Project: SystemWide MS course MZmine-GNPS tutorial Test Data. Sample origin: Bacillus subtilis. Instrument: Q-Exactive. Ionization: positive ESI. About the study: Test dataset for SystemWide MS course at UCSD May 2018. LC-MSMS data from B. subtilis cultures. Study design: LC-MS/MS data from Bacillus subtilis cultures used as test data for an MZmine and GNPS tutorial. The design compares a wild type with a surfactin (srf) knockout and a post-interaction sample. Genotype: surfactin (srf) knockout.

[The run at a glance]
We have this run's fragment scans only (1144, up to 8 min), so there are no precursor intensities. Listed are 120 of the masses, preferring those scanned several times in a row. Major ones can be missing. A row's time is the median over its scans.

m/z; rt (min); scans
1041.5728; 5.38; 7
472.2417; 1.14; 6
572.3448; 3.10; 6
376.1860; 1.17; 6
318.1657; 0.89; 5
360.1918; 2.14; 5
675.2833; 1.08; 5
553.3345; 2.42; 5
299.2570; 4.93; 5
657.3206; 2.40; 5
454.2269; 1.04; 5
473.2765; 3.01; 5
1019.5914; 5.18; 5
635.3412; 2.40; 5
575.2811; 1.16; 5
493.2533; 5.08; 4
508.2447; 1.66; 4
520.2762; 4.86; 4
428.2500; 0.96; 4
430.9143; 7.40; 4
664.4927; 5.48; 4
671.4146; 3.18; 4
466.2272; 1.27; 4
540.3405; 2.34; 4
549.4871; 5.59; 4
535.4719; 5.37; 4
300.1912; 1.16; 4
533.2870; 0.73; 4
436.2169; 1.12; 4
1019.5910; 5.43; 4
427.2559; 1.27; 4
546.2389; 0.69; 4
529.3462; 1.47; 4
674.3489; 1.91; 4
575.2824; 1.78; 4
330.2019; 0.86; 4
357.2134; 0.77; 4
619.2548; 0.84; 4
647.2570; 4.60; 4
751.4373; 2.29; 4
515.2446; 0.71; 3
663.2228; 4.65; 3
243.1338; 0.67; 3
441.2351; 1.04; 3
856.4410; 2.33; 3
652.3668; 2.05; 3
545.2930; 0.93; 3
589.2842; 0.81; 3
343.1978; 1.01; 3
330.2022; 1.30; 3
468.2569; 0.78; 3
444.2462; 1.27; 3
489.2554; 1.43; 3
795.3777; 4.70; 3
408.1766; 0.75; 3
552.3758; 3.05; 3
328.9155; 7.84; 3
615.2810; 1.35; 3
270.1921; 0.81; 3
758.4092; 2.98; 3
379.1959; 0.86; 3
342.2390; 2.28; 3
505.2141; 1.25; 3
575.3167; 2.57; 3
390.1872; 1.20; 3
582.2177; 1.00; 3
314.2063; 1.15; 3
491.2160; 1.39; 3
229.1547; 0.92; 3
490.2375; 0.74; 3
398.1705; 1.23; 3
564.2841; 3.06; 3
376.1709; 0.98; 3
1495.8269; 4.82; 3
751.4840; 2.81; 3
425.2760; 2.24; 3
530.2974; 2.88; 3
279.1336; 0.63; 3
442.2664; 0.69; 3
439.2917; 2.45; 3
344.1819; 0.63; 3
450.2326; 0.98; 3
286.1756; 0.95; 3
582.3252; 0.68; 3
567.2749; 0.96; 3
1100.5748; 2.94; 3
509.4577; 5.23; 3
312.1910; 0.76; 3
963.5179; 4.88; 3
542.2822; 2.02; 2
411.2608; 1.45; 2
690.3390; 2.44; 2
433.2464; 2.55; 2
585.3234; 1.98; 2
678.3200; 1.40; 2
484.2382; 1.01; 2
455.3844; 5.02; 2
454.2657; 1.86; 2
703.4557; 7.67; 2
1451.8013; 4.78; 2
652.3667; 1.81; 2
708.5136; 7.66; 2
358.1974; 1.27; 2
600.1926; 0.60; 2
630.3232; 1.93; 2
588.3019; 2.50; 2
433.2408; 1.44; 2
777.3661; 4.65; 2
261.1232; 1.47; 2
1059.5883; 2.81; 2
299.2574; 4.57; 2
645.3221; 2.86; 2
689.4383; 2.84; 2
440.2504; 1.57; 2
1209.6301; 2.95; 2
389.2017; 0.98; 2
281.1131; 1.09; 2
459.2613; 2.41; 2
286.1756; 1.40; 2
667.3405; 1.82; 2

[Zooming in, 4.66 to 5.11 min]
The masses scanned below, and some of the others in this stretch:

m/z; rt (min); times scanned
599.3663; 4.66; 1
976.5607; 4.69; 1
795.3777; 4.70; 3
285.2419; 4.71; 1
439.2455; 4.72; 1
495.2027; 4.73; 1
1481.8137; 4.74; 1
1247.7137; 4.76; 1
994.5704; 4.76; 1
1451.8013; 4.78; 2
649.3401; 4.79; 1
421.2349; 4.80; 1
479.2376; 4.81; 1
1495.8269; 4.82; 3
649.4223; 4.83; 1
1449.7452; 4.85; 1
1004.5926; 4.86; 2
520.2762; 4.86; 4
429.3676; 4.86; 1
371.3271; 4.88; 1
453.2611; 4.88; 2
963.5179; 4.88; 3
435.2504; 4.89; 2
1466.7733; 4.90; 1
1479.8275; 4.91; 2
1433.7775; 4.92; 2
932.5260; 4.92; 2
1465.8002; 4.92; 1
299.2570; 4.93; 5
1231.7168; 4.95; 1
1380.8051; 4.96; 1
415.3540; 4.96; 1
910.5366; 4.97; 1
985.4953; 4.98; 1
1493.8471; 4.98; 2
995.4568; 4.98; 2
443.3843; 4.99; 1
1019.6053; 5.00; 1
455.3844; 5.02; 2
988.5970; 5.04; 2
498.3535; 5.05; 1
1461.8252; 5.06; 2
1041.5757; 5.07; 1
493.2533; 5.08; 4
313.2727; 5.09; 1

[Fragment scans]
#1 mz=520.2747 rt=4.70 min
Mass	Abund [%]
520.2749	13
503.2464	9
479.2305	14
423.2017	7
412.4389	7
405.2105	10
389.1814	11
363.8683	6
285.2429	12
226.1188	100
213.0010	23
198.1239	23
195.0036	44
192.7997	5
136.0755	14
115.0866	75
C25H38N5O7+; most likely C25H37N5O7 as [M+H]+. No structure assigned. This scan alone may not settle the call.
Assigned peaks: 115.0866: C5H11N2O+ | 136.0755: C8H10NO+ | 198.1239: C9H16N3O2+ | 226.1188: C10H16N3O3+ | 285.2429: C17H33O3+ | 389.1814: C19H25N4O5+ | 423.2017: C23H27N4O4+ | 520.2749: C25H38N5O7+ precursor

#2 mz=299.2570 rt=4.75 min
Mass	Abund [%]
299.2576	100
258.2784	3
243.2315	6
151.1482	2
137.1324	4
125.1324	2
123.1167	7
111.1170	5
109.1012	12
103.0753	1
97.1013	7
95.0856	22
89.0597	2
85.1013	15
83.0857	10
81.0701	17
Tentatively the lipid MG 15:0 (C18H36O4, [M+H-H2O]+).
Assigned peaks: 81.0701: C6H9+ | 83.0857: C6H11+ | 85.1013: C6H13+ | 95.0856: C7H11+ | 97.1013: C7H13+ | 103.0753: C5H11O2+ | 109.1012: C8H13+ | 111.1170: C8H15+ | 123.1167: C9H15+ | 125.1324: C9H17+ | 137.1324: C10H17+ | 151.1482: C11H19+ | 243.2315: C15H31O2+ | 299.2576: C18H35O3+ precursor

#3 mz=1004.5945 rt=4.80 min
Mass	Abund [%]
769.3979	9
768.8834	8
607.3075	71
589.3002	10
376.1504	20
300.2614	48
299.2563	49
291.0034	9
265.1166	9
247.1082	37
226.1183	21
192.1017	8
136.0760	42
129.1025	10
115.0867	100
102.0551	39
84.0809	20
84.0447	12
Low-mass fragments fit 136.0760 C8H10NO+, 129.1025 C6H13N2O+, 115.0867 C5H11N2O+, 102.0551 C4H8NO2+, 84.0809 C5H10N+, 84.0447 C4H6NO+.

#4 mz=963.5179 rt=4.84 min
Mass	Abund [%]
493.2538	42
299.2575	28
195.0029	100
Best ion formula, uncertain: C42H86NaO18P2+.
Assigned peaks: 195.0029: C3H9NaO6P+ | 299.2575: C18H35O3+

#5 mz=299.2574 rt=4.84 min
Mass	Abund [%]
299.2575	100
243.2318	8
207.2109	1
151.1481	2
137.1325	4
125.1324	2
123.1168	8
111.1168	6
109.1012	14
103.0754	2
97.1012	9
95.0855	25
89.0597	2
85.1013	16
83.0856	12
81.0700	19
Tentatively the lipid MG 15:0 (C18H36O4, [M+H-H2O]+).
Assigned peaks: 81.0700: C6H9+ | 83.0856: C6H11+ | 85.1013: C6H13+ | 95.0855: C7H11+ | 97.1012: C7H13+ | 103.0754: C5H11O2+ | 109.1012: C8H13+ | 111.1168: C8H15+ | 123.1168: C9H15+ | 125.1324: C9H17+ | 137.1325: C10H17+ | 151.1481: C11H19+ | 207.2109: C15H27+ | 243.2318: C15H31O2+ | 299.2575: C18H35O3+ precursor

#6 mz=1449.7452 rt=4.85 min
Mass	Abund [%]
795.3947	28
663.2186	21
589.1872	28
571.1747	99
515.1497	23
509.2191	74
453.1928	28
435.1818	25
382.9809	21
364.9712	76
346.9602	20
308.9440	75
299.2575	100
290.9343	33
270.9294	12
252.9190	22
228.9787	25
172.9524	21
Not annotated.

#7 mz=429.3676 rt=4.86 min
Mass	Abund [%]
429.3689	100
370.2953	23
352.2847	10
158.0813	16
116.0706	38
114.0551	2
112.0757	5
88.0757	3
Best ion formula, uncertain: C24H49N2O4+. Likely class: Carboxylic acids and derivatives.
Assigned peaks: 88.0757: C4H10NO+ | 112.0757: C6H10NO+ | 114.0551: C5H8NO2+ | 116.0706: C5H10NO2+ | 158.0813: C7H12NO3+ | 352.2847: C21H38NO3+ | 370.2953: C21H40NO4+ | 429.3689: C24H49N2O4+ precursor

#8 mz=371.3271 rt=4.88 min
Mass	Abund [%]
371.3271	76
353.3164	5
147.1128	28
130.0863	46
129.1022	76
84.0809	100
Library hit: CCCCCCCCCCCCCCC(=O)NC(CCCCN)C(=O)O; C21H42N2O3; [M+H]+. Chain, branch and double-bond positions are not determined.
Assigned peaks: 84.0809: C5H10N+ | 129.1022: C6H13N2O+ | 130.0863: C6H12NO2+ | 147.1128: C6H15N2O2+ | 353.3164: C21H41N2O2+ | 371.3271: C21H43N2O3+ precursor

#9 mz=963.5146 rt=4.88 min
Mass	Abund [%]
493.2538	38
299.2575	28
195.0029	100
Best ion formula, uncertain: C42H86NaO18P2+. Likely class: Glycerophospholipids.
Assigned peaks: 195.0029: C3H9NaO6P+ | 299.2575: C18H35O3+

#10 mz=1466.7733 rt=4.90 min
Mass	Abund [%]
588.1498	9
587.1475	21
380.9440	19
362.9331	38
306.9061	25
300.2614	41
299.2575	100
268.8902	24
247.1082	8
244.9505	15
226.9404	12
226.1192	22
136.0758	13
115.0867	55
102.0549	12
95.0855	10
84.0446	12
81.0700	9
The ion is C73H109N11NaO19+. This ion alone may not settle the call.
Assigned peaks: 81.0700: C6H9+ | 84.0446: C4H6NO+ | 95.0855: C7H11+ | 102.0549: C4H8NO2+ | 115.0867: C5H11N2O+ | 136.0758: C8H10NO+ | 226.1192: C10H16N3O3+ | 247.1082: C13H15N2O3+ | 299.2575: C18H35O3+

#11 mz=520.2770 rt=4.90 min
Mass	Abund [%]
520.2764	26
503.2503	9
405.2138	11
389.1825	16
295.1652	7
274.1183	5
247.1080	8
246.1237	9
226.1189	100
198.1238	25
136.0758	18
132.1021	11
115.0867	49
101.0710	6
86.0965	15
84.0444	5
C25H38N5O7+; most likely C25H37N5O7 as [M+H]+. No structure assigned.
Assigned peaks: 84.0444: C4H6NO+ | 86.0965: C5H12N+ | 101.0710: C4H9N2O+ | 115.0867: C5H11N2O+ | 132.1021: C6H14NO2+ | 136.0758: C8H10NO+ | 198.1238: C9H16N3O2+ | 226.1189: C10H16N3O3+ | 246.1237: C13H16N3O2+ | 247.1080: C13H15N2O3+ | 274.1183: C14H16N3O3+ | 295.1652: C15H23N2O4+ | 389.1825: C19H25N4O5+ | 405.2138: C20H29N4O5+ | 503.2503: C25H35N4O7+ | 520.2764: C25H38N5O7+ precursor

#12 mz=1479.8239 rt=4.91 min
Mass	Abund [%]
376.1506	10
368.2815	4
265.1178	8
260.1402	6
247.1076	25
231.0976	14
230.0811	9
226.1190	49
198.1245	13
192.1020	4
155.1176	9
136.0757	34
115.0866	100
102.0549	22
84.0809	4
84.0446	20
Best ion formula, uncertain: C73H113N12O20+. The selected precursor is its M+2 isotope peak.

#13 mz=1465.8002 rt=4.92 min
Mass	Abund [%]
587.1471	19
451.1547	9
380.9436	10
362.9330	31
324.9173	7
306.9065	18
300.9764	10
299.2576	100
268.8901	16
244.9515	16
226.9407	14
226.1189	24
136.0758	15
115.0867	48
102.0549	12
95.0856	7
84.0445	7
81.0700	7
Best ion formula, uncertain: C72H111N12O20+. The selected precursor is its M+2 isotope peak.

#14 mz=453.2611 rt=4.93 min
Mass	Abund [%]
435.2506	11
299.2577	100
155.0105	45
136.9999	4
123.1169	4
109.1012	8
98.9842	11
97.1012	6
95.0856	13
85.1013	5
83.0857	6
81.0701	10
Best ion formula, uncertain: C21H42O8P+. Likely class: Glycerophospholipids.
Assigned peaks: 81.0701: C6H9+ | 83.0857: C6H11+ | 85.1013: C6H13+ | 95.0856: C7H11+ | 97.1012: C7H13+ | 98.9842: H4O4P+ | 109.1012: C8H13+ | 123.1169: C9H15+ | 136.9999: C3H6O4P+ | 155.0105: C3H8O5P+ | 299.2577: C18H35O3+ | 435.2506: C21H40O7P+

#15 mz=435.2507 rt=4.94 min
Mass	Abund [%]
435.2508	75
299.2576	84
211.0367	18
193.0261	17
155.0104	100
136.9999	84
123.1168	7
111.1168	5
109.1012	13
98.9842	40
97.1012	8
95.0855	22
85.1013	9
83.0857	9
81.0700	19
Tentatively the lipid LPG 15:0 (C21H43O9P, [M+H-2H2O]+).
Assigned peaks: 81.0700: C6H9+ | 83.0857: C6H11+ | 85.1013: C6H13+ | 95.0855: C7H11+ | 97.1012: C7H13+ | 98.9842: H4O4P+ | 109.1012: C8H13+ | 111.1168: C8H15+ | 123.1168: C9H15+ | 136.9999: C3H6O4P+ | 155.0104: C3H8O5P+ | 193.0261: C6H10O5P+ | 211.0367: C6H12O6P+ | 299.2576: C18H35O3+ | 435.2508: C21H40O7P+ precursor

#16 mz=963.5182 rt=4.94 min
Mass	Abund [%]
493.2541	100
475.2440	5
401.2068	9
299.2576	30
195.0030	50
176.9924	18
Appears at about the same time as scan 15, and together they fit one molecule, C21H43O9P, as [M+H-2H2O]+ there and [2M+Na]+ here. So this ion is probably C42H86NaO18P2+.
Assigned peaks: 176.9924: C3H7NaO5P+ | 195.0030: C3H9NaO6P+ | 299.2576: C18H35O3+ | 401.2068: C18H35NaO6P+

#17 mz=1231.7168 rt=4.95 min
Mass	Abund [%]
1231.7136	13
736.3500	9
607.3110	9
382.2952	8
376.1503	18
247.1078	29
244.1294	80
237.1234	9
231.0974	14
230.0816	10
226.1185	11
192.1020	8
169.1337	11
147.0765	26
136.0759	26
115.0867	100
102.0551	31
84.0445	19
Low-mass fragments fit 169.1337 C9H17N2O+, 147.0765 C5H11N2O3+, 136.0759 C8H10NO+, 115.0867 C5H11N2O+, 102.0551 C4H8NO2+, 84.0445 C4H6NO+.

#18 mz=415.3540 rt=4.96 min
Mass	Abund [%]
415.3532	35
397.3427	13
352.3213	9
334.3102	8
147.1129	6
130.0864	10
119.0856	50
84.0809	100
C23H47N2O4+; most likely C23H46N2O4 as [M+H]+. No structure assigned. Likely class: Carboxylic acids and derivatives.
Assigned peaks: 84.0809: C5H10N+ | 119.0856: C9H11+ | 130.0864: C6H12NO2+ | 147.1129: C6H15N2O2+ | 334.3102: C22H40NO+ | 352.3213: C22H42NO2+ | 397.3427: C23H45N2O3+ | 415.3532: C23H47N2O4+ precursor

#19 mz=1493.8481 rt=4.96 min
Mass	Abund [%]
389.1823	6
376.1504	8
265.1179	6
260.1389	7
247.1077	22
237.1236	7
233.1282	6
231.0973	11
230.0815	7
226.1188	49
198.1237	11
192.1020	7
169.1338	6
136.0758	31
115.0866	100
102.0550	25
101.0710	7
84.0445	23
Best ion formula, uncertain: C74H117N12O20+. This ion alone may not settle the call.
Assigned peaks: 84.0445: C4H6NO+ | 101.0710: C4H9N2O+ | 102.0550: C4H8NO2+ | 115.0866: C5H11N2O+ | 136.0758: C8H10NO+ | 169.1338: C9H17N2O+ | 192.1020: C11H14NO2+ | 198.1237: C9H16N3O2+ | 226.1188: C10H16N3O3+ | 230.0815: C13H12NO3+ | 231.0973: C9H15N2O5+ | 233.1282: C13H17N2O2+ | 237.1236: C12H17N2O3+ | 247.1077: C13H15N2O3+ | 260.1389: C14H18N3O2+ | 265.1179: C13H17N2O4+

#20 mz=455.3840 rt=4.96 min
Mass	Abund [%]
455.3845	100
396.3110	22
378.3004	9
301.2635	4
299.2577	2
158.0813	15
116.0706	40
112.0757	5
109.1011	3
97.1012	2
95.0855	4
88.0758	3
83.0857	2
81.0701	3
The ion is C26H51N2O4+.
Assigned peaks: 81.0701: C6H9+ | 83.0857: C6H11+ | 88.0758: C4H10NO+ | 95.0855: C7H11+ | 97.1012: C7H13+ | 109.1011: C8H13+ | 112.0757: C6H10NO+ | 116.0706: C5H10NO2+ | 158.0813: C7H12NO3+ | 299.2577: C18H35O3+ | 378.3004: C23H40NO3+ | 396.3110: C23H42NO4+ | 455.3845: C26H51N2O4+ precursor

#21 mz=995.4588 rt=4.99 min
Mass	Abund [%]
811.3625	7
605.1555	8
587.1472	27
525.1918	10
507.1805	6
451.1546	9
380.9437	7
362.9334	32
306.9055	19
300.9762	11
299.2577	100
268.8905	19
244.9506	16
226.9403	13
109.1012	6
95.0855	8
Low-mass fragments fit 109.1012 C8H13+, 95.0855 C7H11+.

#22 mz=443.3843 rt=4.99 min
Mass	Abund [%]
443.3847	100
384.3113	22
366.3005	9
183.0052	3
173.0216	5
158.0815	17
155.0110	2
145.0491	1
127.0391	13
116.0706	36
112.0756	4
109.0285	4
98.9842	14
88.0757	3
Candidate ion formulas, none certain: C25H51N2O4+ 0.62. The first would be C25H50N2O4 as [M+H]+. Assuming C25H51N2O4+: assigned ions: 384.3113 C22H42NO4+, 366.3005 C22H40NO3+, 158.0815 C7H12NO3+, 145.0491 C6H9O4+, 127.0391 C6H7O3+, 116.0706 C5H10NO2+, 112.0756 C6H10NO+, 109.0285 C6H5O2+, 88.0757 C4H10NO+. Losses from the precursor: C3H9N to 384.3113.

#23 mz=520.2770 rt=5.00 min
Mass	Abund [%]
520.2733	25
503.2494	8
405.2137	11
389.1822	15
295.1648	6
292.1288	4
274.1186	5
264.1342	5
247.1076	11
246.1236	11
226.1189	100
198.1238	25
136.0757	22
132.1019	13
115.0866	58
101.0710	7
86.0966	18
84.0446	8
C25H38N5O7+; most likely C25H37N5O7 as [M+H]+. No structure assigned. Likely class: Polypeptides.
Assigned peaks: 84.0446: C4H6NO+ | 86.0966: C5H12N+ | 101.0710: C4H9N2O+ | 115.0866: C5H11N2O+ | 132.1019: C6H14NO2+ | 136.0757: C8H10NO+ | 198.1238: C9H16N3O2+ | 226.1189: C10H16N3O3+ | 246.1236: C13H16N3O2+ | 247.1076: C13H15N2O3+ | 264.1342: C13H18N3O3+ | 274.1186: C14H16N3O3+ | 292.1288: C14H18N3O4+ | 295.1648: C15H23N2O4+ | 389.1822: C19H25N4O5+ | 405.2137: C20H29N4O5+ | 503.2494: C25H35N4O7+ | 520.2733: C25H38N5O7+ precursor

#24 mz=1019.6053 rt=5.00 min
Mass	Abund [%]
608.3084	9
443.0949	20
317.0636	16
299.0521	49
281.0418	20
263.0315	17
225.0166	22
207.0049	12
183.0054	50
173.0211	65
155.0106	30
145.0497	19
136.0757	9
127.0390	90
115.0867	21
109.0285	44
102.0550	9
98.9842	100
Low-mass fragments fit 145.0497 C6H9O4+, 136.0757 C8H10NO+, 127.0390 C6H7O3+, 115.0867 C5H11N2O+, 109.0285 C6H5O2+, 102.0550 C4H8NO2+.

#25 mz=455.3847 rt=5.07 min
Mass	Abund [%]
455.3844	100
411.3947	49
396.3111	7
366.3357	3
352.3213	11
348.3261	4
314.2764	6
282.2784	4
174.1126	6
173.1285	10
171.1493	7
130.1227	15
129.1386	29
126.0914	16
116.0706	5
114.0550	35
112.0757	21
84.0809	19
The ion is C26H51N2O4+.
Assigned peaks: 84.0809: C5H10N+ | 112.0757: C6H10NO+ | 114.0550: C5H8NO2+ | 116.0706: C5H10NO2+ | 126.0914: C7H12NO+ | 129.1386: C7H17N2+ | 130.1227: C7H16NO+ | 171.1493: C9H19N2O+ | 173.1285: C8H17N2O2+ | 174.1126: C8H16NO3+ | 282.2784: C18H36NO+ | 348.3261: C23H42NO+ | 352.3213: C22H42NO2+ | 366.3357: C23H44NO2+ | 396.3111: C23H42NO4+ | 411.3947: C25H51N2O2+ | 455.3844: C26H51N2O4+ precursor

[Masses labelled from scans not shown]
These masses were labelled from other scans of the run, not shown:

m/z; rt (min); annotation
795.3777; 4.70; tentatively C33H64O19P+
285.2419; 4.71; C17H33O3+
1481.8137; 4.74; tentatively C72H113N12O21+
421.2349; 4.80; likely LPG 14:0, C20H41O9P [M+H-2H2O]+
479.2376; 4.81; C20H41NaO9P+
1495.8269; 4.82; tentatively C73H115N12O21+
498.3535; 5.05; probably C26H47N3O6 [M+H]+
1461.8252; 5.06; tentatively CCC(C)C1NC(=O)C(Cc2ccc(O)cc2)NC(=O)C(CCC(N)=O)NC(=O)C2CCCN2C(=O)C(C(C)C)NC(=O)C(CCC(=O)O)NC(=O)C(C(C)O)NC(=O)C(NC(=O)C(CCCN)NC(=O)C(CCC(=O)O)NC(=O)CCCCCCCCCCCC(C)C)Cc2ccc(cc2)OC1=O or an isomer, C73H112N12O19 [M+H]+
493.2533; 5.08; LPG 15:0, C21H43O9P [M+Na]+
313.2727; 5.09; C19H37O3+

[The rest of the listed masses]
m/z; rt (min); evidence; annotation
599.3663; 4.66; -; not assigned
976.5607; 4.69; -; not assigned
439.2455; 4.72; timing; probably [M+H-H2O]+ of the molecule that gives 421.2349 (likely LPG 14:0)
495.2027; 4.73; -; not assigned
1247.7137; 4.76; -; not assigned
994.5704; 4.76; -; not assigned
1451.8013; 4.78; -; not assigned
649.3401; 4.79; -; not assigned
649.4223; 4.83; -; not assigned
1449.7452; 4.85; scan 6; not assigned
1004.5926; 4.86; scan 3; not assigned
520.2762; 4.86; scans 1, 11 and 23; probably C25H37N5O7 [M+H]+
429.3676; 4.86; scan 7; tentatively C24H49N2O4+
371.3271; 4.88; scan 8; putatively CCCCCCCCCCCCCCC(=O)NC(CCCCN)C(=O)O or an isomer, C21H42N2O3 [M+H]+
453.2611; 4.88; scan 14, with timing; probably [M+H-H2O]+ of the molecule that gives 435.2504 (tentatively LPG 15:0)
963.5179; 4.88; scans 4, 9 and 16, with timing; probably [2M+Na]+ of the molecule that gives 435.2504 (tentatively LPG 15:0)
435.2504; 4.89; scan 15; tentatively LPG 15:0, C21H43O9P [M+H-2H2O]+
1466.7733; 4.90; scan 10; probably C73H109N11NaO19+
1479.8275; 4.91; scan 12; perhaps an isotope peak of C73H113N12O20+
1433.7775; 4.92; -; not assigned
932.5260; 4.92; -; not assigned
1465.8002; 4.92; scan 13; perhaps an isotope peak of C72H111N12O20+
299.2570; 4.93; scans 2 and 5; tentatively MG 15:0, C18H36O4 [M+H-H2O]+
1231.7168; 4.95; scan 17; not assigned
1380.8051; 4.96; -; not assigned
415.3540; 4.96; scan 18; probably C23H46N2O4 [M+H]+
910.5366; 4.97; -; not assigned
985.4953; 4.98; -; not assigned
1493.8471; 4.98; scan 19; tentatively C74H117N12O20+
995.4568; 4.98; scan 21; not assigned
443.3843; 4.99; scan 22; not assigned
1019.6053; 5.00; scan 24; not assigned
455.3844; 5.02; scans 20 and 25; C26H51N2O4+
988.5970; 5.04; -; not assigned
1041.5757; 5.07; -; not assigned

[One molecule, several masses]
- At 4.80 min, 2 masses probably come from one molecule, likely LPG 14:0 (C20H41O9P): 421.2349 [M+H-2H2O]+ and 439.2455 [M+H-H2O]+.
- At 4.89 min, 3 masses probably come from one molecule, tentatively LPG 15:0 (C21H43O9P): 435.2504 [M+H-2H2O]+, 453.2611 [M+H-H2O]+ and 963.5179 [2M+Na]+.